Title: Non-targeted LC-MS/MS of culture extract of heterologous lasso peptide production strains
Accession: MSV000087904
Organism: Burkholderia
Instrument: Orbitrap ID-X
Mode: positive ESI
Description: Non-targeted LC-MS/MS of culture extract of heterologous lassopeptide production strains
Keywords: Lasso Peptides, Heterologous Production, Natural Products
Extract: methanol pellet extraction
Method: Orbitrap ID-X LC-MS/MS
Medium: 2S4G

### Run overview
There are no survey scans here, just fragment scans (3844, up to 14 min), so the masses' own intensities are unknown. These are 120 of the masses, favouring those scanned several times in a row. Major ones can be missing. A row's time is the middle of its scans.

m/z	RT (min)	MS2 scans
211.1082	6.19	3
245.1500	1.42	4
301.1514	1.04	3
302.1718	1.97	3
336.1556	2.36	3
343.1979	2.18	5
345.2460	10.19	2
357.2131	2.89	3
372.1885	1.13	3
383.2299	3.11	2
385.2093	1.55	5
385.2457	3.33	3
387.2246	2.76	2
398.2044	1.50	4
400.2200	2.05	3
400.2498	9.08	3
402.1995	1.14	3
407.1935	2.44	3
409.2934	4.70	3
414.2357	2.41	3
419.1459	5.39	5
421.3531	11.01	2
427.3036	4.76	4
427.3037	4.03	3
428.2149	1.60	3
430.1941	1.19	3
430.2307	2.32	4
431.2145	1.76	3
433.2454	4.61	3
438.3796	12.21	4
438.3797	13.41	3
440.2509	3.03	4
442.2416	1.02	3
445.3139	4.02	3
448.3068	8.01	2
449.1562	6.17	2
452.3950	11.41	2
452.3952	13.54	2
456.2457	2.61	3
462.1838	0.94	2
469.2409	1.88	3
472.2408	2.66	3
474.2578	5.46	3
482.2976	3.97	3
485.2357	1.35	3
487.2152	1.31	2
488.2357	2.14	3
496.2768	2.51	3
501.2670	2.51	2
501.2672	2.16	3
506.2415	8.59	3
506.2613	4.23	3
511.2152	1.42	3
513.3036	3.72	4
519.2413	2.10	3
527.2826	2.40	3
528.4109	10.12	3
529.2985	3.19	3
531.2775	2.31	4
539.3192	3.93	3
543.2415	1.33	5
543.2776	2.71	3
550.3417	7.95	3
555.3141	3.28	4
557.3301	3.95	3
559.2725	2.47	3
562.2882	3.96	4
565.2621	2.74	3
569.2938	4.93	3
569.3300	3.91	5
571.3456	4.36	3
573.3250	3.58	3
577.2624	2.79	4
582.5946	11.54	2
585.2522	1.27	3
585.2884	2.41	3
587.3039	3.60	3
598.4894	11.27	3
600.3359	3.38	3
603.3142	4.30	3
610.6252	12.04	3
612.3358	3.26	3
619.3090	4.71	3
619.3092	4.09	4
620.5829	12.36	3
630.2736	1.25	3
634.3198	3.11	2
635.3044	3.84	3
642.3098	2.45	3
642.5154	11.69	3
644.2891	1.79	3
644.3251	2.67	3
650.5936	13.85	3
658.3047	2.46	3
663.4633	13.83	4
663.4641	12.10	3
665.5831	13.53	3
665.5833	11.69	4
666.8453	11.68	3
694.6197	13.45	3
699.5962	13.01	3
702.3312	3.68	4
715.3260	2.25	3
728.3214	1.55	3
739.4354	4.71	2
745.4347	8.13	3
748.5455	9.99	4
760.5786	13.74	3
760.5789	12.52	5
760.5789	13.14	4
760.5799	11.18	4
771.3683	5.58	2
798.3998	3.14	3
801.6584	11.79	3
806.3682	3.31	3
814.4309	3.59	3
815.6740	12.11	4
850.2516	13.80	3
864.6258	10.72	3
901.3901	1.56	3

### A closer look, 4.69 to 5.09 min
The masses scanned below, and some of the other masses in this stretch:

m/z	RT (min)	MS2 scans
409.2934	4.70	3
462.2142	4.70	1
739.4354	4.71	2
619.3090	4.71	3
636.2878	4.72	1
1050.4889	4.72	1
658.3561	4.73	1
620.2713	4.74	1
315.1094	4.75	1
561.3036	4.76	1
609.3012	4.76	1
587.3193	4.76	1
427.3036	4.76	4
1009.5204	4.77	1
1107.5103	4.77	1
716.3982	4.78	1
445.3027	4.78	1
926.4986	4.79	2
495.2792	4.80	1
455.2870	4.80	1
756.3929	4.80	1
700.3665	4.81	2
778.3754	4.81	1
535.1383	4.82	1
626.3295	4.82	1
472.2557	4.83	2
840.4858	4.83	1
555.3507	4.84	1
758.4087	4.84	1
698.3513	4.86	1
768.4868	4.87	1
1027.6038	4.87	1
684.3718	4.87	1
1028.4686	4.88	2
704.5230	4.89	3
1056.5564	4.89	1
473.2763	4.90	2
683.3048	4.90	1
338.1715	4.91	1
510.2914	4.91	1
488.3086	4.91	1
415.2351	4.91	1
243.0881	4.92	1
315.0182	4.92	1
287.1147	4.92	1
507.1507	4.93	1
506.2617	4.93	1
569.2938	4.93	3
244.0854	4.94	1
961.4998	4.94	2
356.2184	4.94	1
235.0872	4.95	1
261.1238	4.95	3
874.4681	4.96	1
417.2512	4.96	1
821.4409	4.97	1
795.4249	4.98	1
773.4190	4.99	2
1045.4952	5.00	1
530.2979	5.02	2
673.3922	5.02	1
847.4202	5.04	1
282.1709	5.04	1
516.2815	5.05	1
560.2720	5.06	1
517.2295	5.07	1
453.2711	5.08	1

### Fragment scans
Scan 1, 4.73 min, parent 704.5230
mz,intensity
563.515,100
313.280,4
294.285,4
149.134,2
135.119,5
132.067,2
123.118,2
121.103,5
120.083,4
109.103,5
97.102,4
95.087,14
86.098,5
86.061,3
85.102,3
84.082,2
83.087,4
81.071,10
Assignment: The ion is C38H75NO8P+. Class: Glycerophospholipids.
Assigned peaks:
563.515 C33H72O4P+ loss of C5H3NO4

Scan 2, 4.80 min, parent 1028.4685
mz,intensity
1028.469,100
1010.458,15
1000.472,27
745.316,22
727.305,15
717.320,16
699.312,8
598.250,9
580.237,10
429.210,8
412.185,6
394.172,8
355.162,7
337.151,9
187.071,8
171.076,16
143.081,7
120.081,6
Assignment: Losses from the precursor: H2O to 1010.458, CO to 1000.472. Small ions: 171.076 C7H11N2O3+, 143.081 C6H11N2O2+, 120.081 C8H10N+. Commonly read as 120.081 (phenylalanine immonium), though other structures fit.

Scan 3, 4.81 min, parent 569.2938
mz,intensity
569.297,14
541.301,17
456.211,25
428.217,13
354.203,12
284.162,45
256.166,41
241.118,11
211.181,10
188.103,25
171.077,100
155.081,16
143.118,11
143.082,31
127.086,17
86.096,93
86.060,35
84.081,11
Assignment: Likely formula C25H40N6O9 ([M+H]+, ion C25H41N6O9+).
Assigned peaks:
84.081 C5H10N+
86.060 C4H8NO+
86.096 C5H12N+
127.086 C6H11N2O+
143.082 C6H11N2O2+
143.118 C7H15N2O+
155.081 C7H11N2O2+
171.077 C7H11N2O3+
188.103 C7H14N3O3+
211.181 C12H23N2O+
241.118 C11H17N2O4+
256.166 C12H22N3O3+
354.203 C17H28N3O5+
428.217 C23H30N3O5+
569.297 C25H41N6O9+ precursor

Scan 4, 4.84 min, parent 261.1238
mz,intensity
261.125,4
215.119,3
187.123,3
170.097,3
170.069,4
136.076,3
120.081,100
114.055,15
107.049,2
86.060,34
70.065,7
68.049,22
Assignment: The ion is C14H17N2O3+. Class: Carboxylic acids and derivatives.
Assigned peaks:
68.049 C4H6N+ loss of C10H11NO3
70.065 C4H8N+ loss of C10H9NO3
86.060 C4H8NO+ loss of C10H9NO2
114.055 C5H8NO2+ loss of C9H9NO
120.081 C8H10N+ loss of C6H7NO3
261.125 C14H17N2O3+ precursor

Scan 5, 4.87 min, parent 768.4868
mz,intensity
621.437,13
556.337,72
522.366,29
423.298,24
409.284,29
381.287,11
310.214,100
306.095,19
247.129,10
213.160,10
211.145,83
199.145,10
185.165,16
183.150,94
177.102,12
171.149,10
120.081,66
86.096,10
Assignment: Small ions: 171.149 C9H19N2O+, 120.081 C8H10N+, 86.096 C5H12N+. Commonly read as 120.081 (phenylalanine immonium), though other structures fit.

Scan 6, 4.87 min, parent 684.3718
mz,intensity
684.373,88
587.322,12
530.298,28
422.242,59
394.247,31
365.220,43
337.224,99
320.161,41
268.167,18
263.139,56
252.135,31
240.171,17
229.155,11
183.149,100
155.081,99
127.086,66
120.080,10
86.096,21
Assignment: Likely formula C34H49N7O8 ([M+H]+, ion C34H50N7O8+). Class: Polypeptides.
Assigned peaks:
86.096 C5H12N+
120.080 C8H10N+
127.086 C6H11N2O+
155.081 C7H11N2O2+
183.149 C10H19N2O+
229.155 C11H21N2O3+
240.171 C12H22N3O2+
252.135 C12H18N3O3+
263.139 C14H19N2O3+
268.167 C13H22N3O3+
337.224 C17H29N4O3+
530.298 C27H40N5O6+ loss of C7H10N2O2
684.373 C34H50N7O8+ precursor
Chance of each structure for C34H49N7O8 [M+H]+:
CC(C)CC(NC(=O)C1CCCN1C(=O)CNC(=O)C1CCCN1)C(=O)NCC(=O)N1CCCC1C(=O)NC(Cc1ccccc1)C(=O)O (in silico), p=6%
CCC(C)C(NC(=O)C1CCCN1C(=O)CNC(=O)C1CCCN1)C(=O)NCC(=O)N1CCCC1C(=O)NC(Cc1ccccc1)C(=O)O (in silico), p=6%
other, p=88%

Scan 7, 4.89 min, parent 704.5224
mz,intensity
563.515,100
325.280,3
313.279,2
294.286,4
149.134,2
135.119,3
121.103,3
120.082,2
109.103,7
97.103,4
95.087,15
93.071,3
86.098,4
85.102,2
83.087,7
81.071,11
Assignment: The ion is C38H75NO8P+. Class: Glycerophospholipids.
Assigned peaks:
563.515 C33H72O4P+ loss of C5H3NO4

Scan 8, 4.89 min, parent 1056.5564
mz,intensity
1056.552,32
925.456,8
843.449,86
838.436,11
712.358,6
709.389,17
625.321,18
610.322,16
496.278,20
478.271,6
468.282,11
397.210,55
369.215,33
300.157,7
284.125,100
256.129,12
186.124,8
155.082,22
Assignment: Likely formula C46H77N11O17 ([M+H]+, ion C46H78N11O17+).
Assigned peaks:
155.082 C7H11N2O2+
186.124 C8H16N3O2+
256.129 C11H18N3O4+
1056.552 C46H78N11O17+ precursor

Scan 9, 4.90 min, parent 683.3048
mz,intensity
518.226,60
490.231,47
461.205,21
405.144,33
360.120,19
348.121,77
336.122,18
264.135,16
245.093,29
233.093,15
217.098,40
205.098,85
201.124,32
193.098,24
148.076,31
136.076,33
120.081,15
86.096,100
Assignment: Small ions: 136.076 C8H10NO+, 120.081 C8H10N+, 86.096 C5H12N+. Commonly read as 136.076 (tyrosine immonium), 86.096 (leucine or isoleucine immonium), though other structures fit.

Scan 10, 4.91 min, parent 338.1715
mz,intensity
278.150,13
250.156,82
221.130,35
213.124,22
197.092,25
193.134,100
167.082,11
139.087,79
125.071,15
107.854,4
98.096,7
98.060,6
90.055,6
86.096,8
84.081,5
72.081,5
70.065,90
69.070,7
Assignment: Likely formula C16H23N3O5 ([M+H]+, ion C16H24N3O5+).
Assigned peaks:
69.070 C5H9+
70.065 C4H8N+
72.081 C4H10N+
84.081 C5H10N+
86.096 C5H12N+
90.055 C3H8NO2+
98.060 C5H8NO+
98.096 C6H12N+
125.071 C6H9N2O+
139.087 C7H11N2O+ loss of C9H13NO4
167.082 C8H11N2O2+ loss of C8H13NO3
193.134 C11H17N2O+ loss of C5H7NO4
197.092 C9H13N2O3+ loss of C7H11NO2
213.124 C10H17N2O3+ loss of C6H7NO2
250.156 C13H20N3O2+ loss of C3H4O3
278.150 C14H20N3O3+ loss of C2H4O2

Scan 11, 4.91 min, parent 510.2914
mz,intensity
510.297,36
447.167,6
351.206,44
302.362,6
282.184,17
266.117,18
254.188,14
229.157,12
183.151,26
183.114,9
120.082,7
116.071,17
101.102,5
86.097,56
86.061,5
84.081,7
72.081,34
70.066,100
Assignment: Best ion formula, uncertain: C24H40N5O7+. This ion alone may not settle the call.
Assigned peaks:
70.066 C4H8N+
72.081 C4H10N+
84.081 C5H10N+
86.061 C4H8NO+
86.097 C5H12N+
116.071 C5H10NO2+
120.082 C8H10N+
183.114 C9H15N2O2+
229.157 C14H19N3+•
266.117 C17H16NO2+
282.184 C17H22N4+•
351.206 C22H27N2O2+
510.297 C24H40N5O7+ precursor

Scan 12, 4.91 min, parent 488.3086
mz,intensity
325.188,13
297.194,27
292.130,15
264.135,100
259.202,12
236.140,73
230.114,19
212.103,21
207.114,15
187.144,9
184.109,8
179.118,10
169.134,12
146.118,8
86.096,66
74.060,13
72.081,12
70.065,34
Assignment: Best ion formula, uncertain: C21H46NO11+. This scan alone may not settle the call.
Assigned peaks:
212.103 C11H16O4+•
236.140 C14H20O3+•
264.135 C15H20O4+•

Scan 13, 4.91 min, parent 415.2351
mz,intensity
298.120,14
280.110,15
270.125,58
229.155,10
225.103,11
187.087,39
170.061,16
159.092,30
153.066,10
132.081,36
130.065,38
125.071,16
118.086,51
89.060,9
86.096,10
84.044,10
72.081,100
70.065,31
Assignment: [M+H]+ of C22H30N4O4; a weak lead is CCC(C)C(NC(=O)C(Cc1c[nH]c2ccccc12)NC(=O)C1CCCN1)C(=O)O or something close to it. Class: Carboxylic acids and derivatives. This scan alone may not settle the call.
Assigned peaks:
70.065 C4H8N+
72.081 C4H10N+
84.044 C4H6NO+
86.096 C5H12N+
118.086 C5H12NO2+
125.071 C6H9N2O+
130.065 C9H8N+
132.081 C9H10N+
153.066 C7H9N2O2+
159.092 C10H11N2+
170.061 C11H8NO+
187.087 C11H11N2O+
225.103 C14H13N2O+ loss of C8H18N2O3
229.155 C11H21N2O3+ loss of C11H10N2O
280.110 C18H16O3+•
298.120 C18H18O4+•
Chance of each structure for C22H30N4O4 [M+H]+:
CCC(C)C(NC(=O)C(Cc1c[nH]c2ccccc12)NC(=O)C1CCCN1)C(=O)O, p=19%
CC(C)CC(NC(=O)C(Cc1c[nH]c2ccccc12)NC(=O)C1CCCN1)C(=O)O, p=9%
other, p=72%

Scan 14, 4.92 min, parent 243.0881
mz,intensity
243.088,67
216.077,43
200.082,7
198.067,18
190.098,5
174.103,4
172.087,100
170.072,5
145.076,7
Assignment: Level 2: lumichrome | C12H10N4O2 | [M+H]+ | Cc1cc2nc3nc(O)nc(O)c3nc2cc1C. Compound class: Pteridines and derivatives.
Assigned peaks:
145.076 C9H9N2+ loss of C3H2N2O2
170.072 C10H8N3+ loss of C2H3NO2
172.087 C10H10N3+ loss of C2HNO2
198.067 C11H8N3O+ loss of CH3NO
200.082 C11H10N3O+ loss of HNCO
216.077 C11H10N3O2+ loss of HCN
243.088 C12H11N4O2+ precursor

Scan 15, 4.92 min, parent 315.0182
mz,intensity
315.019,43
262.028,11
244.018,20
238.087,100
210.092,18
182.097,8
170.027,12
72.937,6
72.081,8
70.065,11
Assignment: Small ions: 72.081 C4H10N+, 70.065 C4H8N+.

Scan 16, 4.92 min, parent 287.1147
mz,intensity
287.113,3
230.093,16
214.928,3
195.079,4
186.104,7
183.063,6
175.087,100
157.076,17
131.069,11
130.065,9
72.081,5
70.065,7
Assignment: Likely formula C14H14N4O3 ([M+H]+, ion C14H15N4O3+). Class: Pteridines and derivatives. This scan alone may not settle the call.
Assigned peaks:
70.065 C4H8N+
72.081 C4H10N+
130.065 C9H8N+ loss of C5H7N3O3
157.076 C10H9N2+ loss of C4H6N2O3
175.087 C10H11N2O+ loss of C4H4N2O2
230.093 C12H12N3O2+ loss of C2H3NO
287.113 C14H15N4O3+ precursor
Chance of each structure for C14H14N4O3 [M+H]+:
10-(methoxymethyl)-7,8-dimethylbenzo[g]pteridine-2,4-dione, COCn1c2nc(=O)[nH]c(=O)c-2nc2cc(C)c(C)cc21, p=26%
10-(2-hydroxyethyl)-7,8-dimethylbenzo[g]pteridine-2,4-dione, Cc1cc2nc3c(=O)[nH]c(=O)nc-3n(CCO)c2cc1C, p=7%
COCn1c(=O)nc(O)c2nc3cc(C)c(C)cc3nc21 (in silico), p=4%
other, p=63%

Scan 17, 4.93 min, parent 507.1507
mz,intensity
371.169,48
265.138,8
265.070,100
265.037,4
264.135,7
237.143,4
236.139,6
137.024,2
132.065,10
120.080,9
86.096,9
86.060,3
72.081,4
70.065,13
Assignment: Comes out with scan 14, and the two masses fit one molecule, C12H10N4O2, as [M+H]+ there and [2M+Na]+ here. [2M+Na]+ of C12H10N4O2, probably lumichrome, Cc1cc2nc3[nH]c(=O)[nH]c(=O)c3nc2cc1C. Class: Pteridines and derivatives. This ion alone may not settle the call.
Assigned peaks:
70.065 C4H8N+
72.081 C4H10N+
120.080 C8H10N+
132.065 C5H10NO3+
265.070 C12H10N4NaO2+

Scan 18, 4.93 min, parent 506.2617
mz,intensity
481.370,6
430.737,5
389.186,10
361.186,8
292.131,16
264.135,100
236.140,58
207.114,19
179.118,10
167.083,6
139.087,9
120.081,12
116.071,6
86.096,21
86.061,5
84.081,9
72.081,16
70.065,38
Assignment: Best ion formula, uncertain: C24H36N5O7+.
Assigned peaks:
70.065 C4H8N+
72.081 C4H10N+
84.081 C5H10N+
86.061 C4H8NO+
86.096 C5H12N+
116.071 C5H10NO2+
120.081 C8H10N+
139.087 C7H11N2O+
179.118 C10H15N2O+
207.114 C11H15N2O2+
236.140 C14H20O3+•
264.135 C13H18N3O3+
292.131 C16H20O5+•

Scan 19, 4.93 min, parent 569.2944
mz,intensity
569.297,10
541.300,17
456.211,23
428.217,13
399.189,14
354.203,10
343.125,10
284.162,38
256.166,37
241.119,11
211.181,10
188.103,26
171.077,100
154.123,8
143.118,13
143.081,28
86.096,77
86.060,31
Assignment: Likely formula C25H40N6O9 ([M+H]+, ion C25H41N6O9+).
Assigned peaks:
86.060 C4H8NO+
86.096 C5H12N+
143.081 C6H11N2O2+
143.118 C7H15N2O+
154.123 C9H16NO+
171.077 C7H11N2O3+
188.103 C7H14N3O3+
211.181 C12H23N2O+
256.166 C12H22N3O3+
343.125 C13H19N4O7+
354.203 C17H28N3O5+
399.189 C19H29NO8+•
428.217 C23H30N3O5+
541.300 C24H41N6O8+ loss of CO
569.297 C25H41N6O9+ precursor

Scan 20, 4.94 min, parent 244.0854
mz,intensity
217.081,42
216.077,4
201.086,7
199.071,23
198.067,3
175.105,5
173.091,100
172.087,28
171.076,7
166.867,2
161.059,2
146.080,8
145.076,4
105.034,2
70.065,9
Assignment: Small ions: 171.076 C7H11N2O3+, 70.065 C4H8N+.

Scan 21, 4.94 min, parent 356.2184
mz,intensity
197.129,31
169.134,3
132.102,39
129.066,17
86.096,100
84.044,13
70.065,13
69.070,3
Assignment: The ion is C17H30N3O5+.
Assigned peaks:
70.065 C4H8N+
84.044 C4H6NO+
86.096 C5H12N+
129.066 C5H9N2O2+
132.102 C6H14NO2+
197.129 C10H17N2O2+ loss of C7H13NO3

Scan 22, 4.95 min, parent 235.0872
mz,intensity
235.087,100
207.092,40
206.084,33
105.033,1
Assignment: Likely formula C15H10N2O ([M+H]+, ion C15H11N2O+).
Assigned peaks:
206.084 C14H10N2+•
207.092 C14H11N2+ loss of CO
235.087 C15H11N2O+ precursor

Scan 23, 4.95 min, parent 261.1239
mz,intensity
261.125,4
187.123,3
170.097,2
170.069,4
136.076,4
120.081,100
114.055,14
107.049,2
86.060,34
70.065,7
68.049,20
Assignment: Likely formula C14H16N2O3 ([M+H]+, ion C14H17N2O3+). Class: Carboxylic acids and derivatives.
Assigned peaks:
68.049 C4H6N+ loss of C10H11NO3
70.065 C4H8N+ loss of C10H9NO3
86.060 C4H8NO+ loss of C10H9NO2
114.055 C5H8NO2+ loss of C9H9NO
120.081 C8H10N+ loss of C6H7NO3
261.125 C14H17N2O3+ precursor

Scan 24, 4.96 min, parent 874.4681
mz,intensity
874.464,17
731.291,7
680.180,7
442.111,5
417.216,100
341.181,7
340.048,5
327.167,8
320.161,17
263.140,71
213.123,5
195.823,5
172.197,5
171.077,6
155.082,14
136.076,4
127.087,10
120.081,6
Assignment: Small ions: 171.077 C7H11N2O3+, 155.082 C7H11N2O2+, 127.087 C6H11N2O+, 120.081 C8H10N+.

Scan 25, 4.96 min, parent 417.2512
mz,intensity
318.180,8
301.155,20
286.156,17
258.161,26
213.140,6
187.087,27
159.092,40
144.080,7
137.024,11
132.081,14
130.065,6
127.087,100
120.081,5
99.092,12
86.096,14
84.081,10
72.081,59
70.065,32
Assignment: [M+H]+ of C22H32N4O4; a weak lead is CC(C)CC(NC(=O)C(N)C(C)C)C(=O)NC(Cc1c[nH]c2ccccc12)C(=O)O or something close to it. Class: Polypeptides.
Assigned peaks:
70.065 C4H8N+
72.081 C4H10N+
84.081 C5H10N+
86.096 C5H12N+
99.092 C5H11N2+
120.081 C8H10N+
127.087 C6H11N2O+
130.065 C9H8N+
132.081 C9H10N+
137.024 C7H5O3+
144.080 C10H10N+
159.092 C10H11N2+
187.087 C11H11N2O+
258.161 C15H20N3O+ loss of C7H13NO3
286.156 C18H22O3+•
301.155 C17H21N2O3+ loss of C5H12N2O
Chance of each structure for C22H32N4O4 [M+H]+:
CC(C)CC(NC(=O)C(N)C(C)C)C(=O)NC(Cc1c[nH]c2ccccc12)C(=O)O, p=13%
CCC(C)C(NC(=O)C(N)C(C)C)C(=O)NC(Cc1c[nH]c2ccccc12)C(=O)O, p=5%
other, p=82%

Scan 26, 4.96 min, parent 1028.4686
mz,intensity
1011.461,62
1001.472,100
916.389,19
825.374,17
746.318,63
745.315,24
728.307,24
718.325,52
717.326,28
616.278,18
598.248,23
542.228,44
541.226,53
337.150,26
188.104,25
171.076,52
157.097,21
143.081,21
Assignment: Small ions: 171.076 C7H11N2O3+, 157.097 C7H13N2O2+, 143.081 C6H11N2O2+.

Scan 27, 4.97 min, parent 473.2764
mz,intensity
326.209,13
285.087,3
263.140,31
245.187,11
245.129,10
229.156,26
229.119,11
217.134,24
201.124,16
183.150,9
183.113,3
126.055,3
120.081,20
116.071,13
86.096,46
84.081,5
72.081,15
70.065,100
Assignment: Likely formula C25H36N4O5 ([M+H]+, ion C25H37N4O5+). This scan alone may not settle the call.
Assigned peaks:
70.065 C4H8N+
72.081 C4H10N+
84.081 C5H10N+
86.096 C5H12N+
116.071 C5H10NO2+
120.081 C8H10N+
183.150 C10H19N2O+
201.124 C9H17N2O3+
217.134 C13H17N2O+
229.119 C10H17N2O4+
229.156 C11H21N2O3+
245.129 C14H17N2O2+
245.187 C12H25N2O3+
263.140 C14H19N2O3+

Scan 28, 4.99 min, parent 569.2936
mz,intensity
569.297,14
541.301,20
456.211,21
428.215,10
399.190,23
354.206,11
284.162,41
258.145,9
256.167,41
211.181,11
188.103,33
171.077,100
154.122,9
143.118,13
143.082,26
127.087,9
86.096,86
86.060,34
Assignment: Likely formula C25H40N6O9 ([M+H]+, ion C25H41N6O9+).
Assigned peaks:
86.060 C4H8NO+
86.096 C5H12N+
127.087 C6H11N2O+
143.082 C6H11N2O2+
143.118 C7H15N2O+
154.122 C9H16NO+
171.077 C7H11N2O3+
188.103 C7H14N3O3+
211.181 C12H23N2O+
258.145 C11H20N3O4+
284.162 C15H24O5+•
354.206 C22H28NO3+
399.190 C19H29NO8+•
428.215 C18H30N5O7+ loss of C7H11NO2
569.297 C25H41N6O9+ precursor

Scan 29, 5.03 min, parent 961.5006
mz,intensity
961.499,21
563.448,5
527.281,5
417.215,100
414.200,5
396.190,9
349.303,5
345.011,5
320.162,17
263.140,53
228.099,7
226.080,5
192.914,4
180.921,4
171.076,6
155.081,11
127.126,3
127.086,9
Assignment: Small ions: 171.076 C7H11N2O3+, 155.081 C7H11N2O2+, 127.086 C6H11N2O+.

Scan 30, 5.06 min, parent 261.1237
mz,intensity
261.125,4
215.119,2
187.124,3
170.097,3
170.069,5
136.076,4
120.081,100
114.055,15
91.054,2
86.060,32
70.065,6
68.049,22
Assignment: Likely formula C14H16N2O3 ([M+H]+, ion C14H17N2O3+). Class: Carboxylic acids and derivatives.
Assigned peaks:
68.049 C4H6N+ loss of C10H11NO3
70.065 C4H8N+ loss of C10H9NO3
86.060 C4H8NO+ loss of C10H9NO2
114.055 C5H8NO2+ loss of C9H9NO
120.081 C8H10N+ loss of C6H7NO3
261.125 C14H17N2O3+ precursor

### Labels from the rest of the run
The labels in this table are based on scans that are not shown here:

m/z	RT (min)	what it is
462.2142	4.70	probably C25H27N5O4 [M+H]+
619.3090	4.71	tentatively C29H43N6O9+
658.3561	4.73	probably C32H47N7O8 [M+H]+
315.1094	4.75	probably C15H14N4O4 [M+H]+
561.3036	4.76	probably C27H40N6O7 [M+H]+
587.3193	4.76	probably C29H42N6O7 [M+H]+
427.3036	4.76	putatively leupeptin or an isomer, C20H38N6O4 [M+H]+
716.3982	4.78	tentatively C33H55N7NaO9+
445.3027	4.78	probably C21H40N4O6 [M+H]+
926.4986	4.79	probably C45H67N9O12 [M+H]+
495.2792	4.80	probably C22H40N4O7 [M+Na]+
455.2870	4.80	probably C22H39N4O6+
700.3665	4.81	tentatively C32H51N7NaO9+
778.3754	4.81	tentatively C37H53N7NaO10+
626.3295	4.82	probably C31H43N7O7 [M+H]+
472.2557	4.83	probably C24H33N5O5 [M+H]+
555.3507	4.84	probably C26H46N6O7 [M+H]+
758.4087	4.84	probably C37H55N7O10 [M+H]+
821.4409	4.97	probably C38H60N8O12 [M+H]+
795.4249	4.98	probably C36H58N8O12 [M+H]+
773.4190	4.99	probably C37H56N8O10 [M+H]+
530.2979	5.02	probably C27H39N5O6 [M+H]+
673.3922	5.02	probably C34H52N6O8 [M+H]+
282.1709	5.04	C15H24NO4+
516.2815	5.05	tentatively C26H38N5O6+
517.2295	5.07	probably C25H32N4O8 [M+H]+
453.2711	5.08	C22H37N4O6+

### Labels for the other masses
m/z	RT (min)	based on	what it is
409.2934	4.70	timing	probably [M+H-H2O]+ of the molecule that gives 427.3036 (putatively leupeptin or an isomer)
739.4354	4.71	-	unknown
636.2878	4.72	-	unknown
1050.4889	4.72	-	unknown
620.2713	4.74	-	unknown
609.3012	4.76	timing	probably [M+Na]+ of the molecule that gives 587.3193 (C29H42N6O7)
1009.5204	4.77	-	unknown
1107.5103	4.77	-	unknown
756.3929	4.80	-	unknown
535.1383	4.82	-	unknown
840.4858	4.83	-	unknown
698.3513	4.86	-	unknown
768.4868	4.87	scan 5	unknown
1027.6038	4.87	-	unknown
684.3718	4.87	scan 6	probably C34H49N7O8 [M+H]+
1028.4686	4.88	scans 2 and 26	unknown
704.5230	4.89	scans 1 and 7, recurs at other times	C38H75NO8P+ (perhaps background, or a peak's tail)
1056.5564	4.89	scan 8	probably C46H77N11O17 [M+H]+
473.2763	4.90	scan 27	probably C25H36N4O5 [M+H]+
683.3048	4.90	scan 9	unknown
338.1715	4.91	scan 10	probably C16H23N3O5 [M+H]+
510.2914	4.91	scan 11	tentatively C24H40N5O7+
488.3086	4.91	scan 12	tentatively C21H46NO11+
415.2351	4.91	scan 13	tentatively CCC(C)C(NC(=O)C(Cc1c[nH]c2ccccc12)NC(=O)C1CCCN1)C(=O)O or an isomer, C22H30N4O4 [M+H]+
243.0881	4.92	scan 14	putatively lumichrome, C12H10N4O2 [M+H]+
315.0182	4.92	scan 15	unknown
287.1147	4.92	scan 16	probably C14H14N4O3 [M+H]+
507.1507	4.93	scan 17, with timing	probably [2M+Na]+ of the molecule that gives 243.0881 (putatively lumichrome)
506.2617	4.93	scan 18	tentatively C24H36N5O7+
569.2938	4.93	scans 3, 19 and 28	probably C25H40N6O9 [M+H]+
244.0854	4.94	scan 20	unknown
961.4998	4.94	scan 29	unknown
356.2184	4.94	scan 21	C17H30N3O5+
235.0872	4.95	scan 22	probably C15H10N2O [M+H]+
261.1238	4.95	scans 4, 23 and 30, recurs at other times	probably C14H16N2O3 [M+H]+ (perhaps background, or a peak's tail)
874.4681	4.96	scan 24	unknown
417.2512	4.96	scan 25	tentatively CC(C)CC(NC(=O)C(N)C(C)C)C(=O)NC(Cc1c[nH]c2ccccc12)C(=O)O or an isomer, C22H32N4O4 [M+H]+
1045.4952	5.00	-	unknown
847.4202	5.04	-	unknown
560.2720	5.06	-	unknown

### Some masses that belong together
- At 4.76 min, 2 masses probably come from one molecule, C29H42N6O7: 587.3193 [M+H]+ and 609.3012 [M+Na]+.
- At 4.76 min, 2 masses probably come from one molecule, putatively leupeptin or an isomer (C20H38N6O4): 427.3036 [M+H]+ and 409.2934 [M+H-H2O]+.
- At 4.92 min, 2 masses probably come from one molecule, putatively lumichrome (C12H10N4O2): 243.0881 [M+H]+ and 507.1507 [2M+Na]+.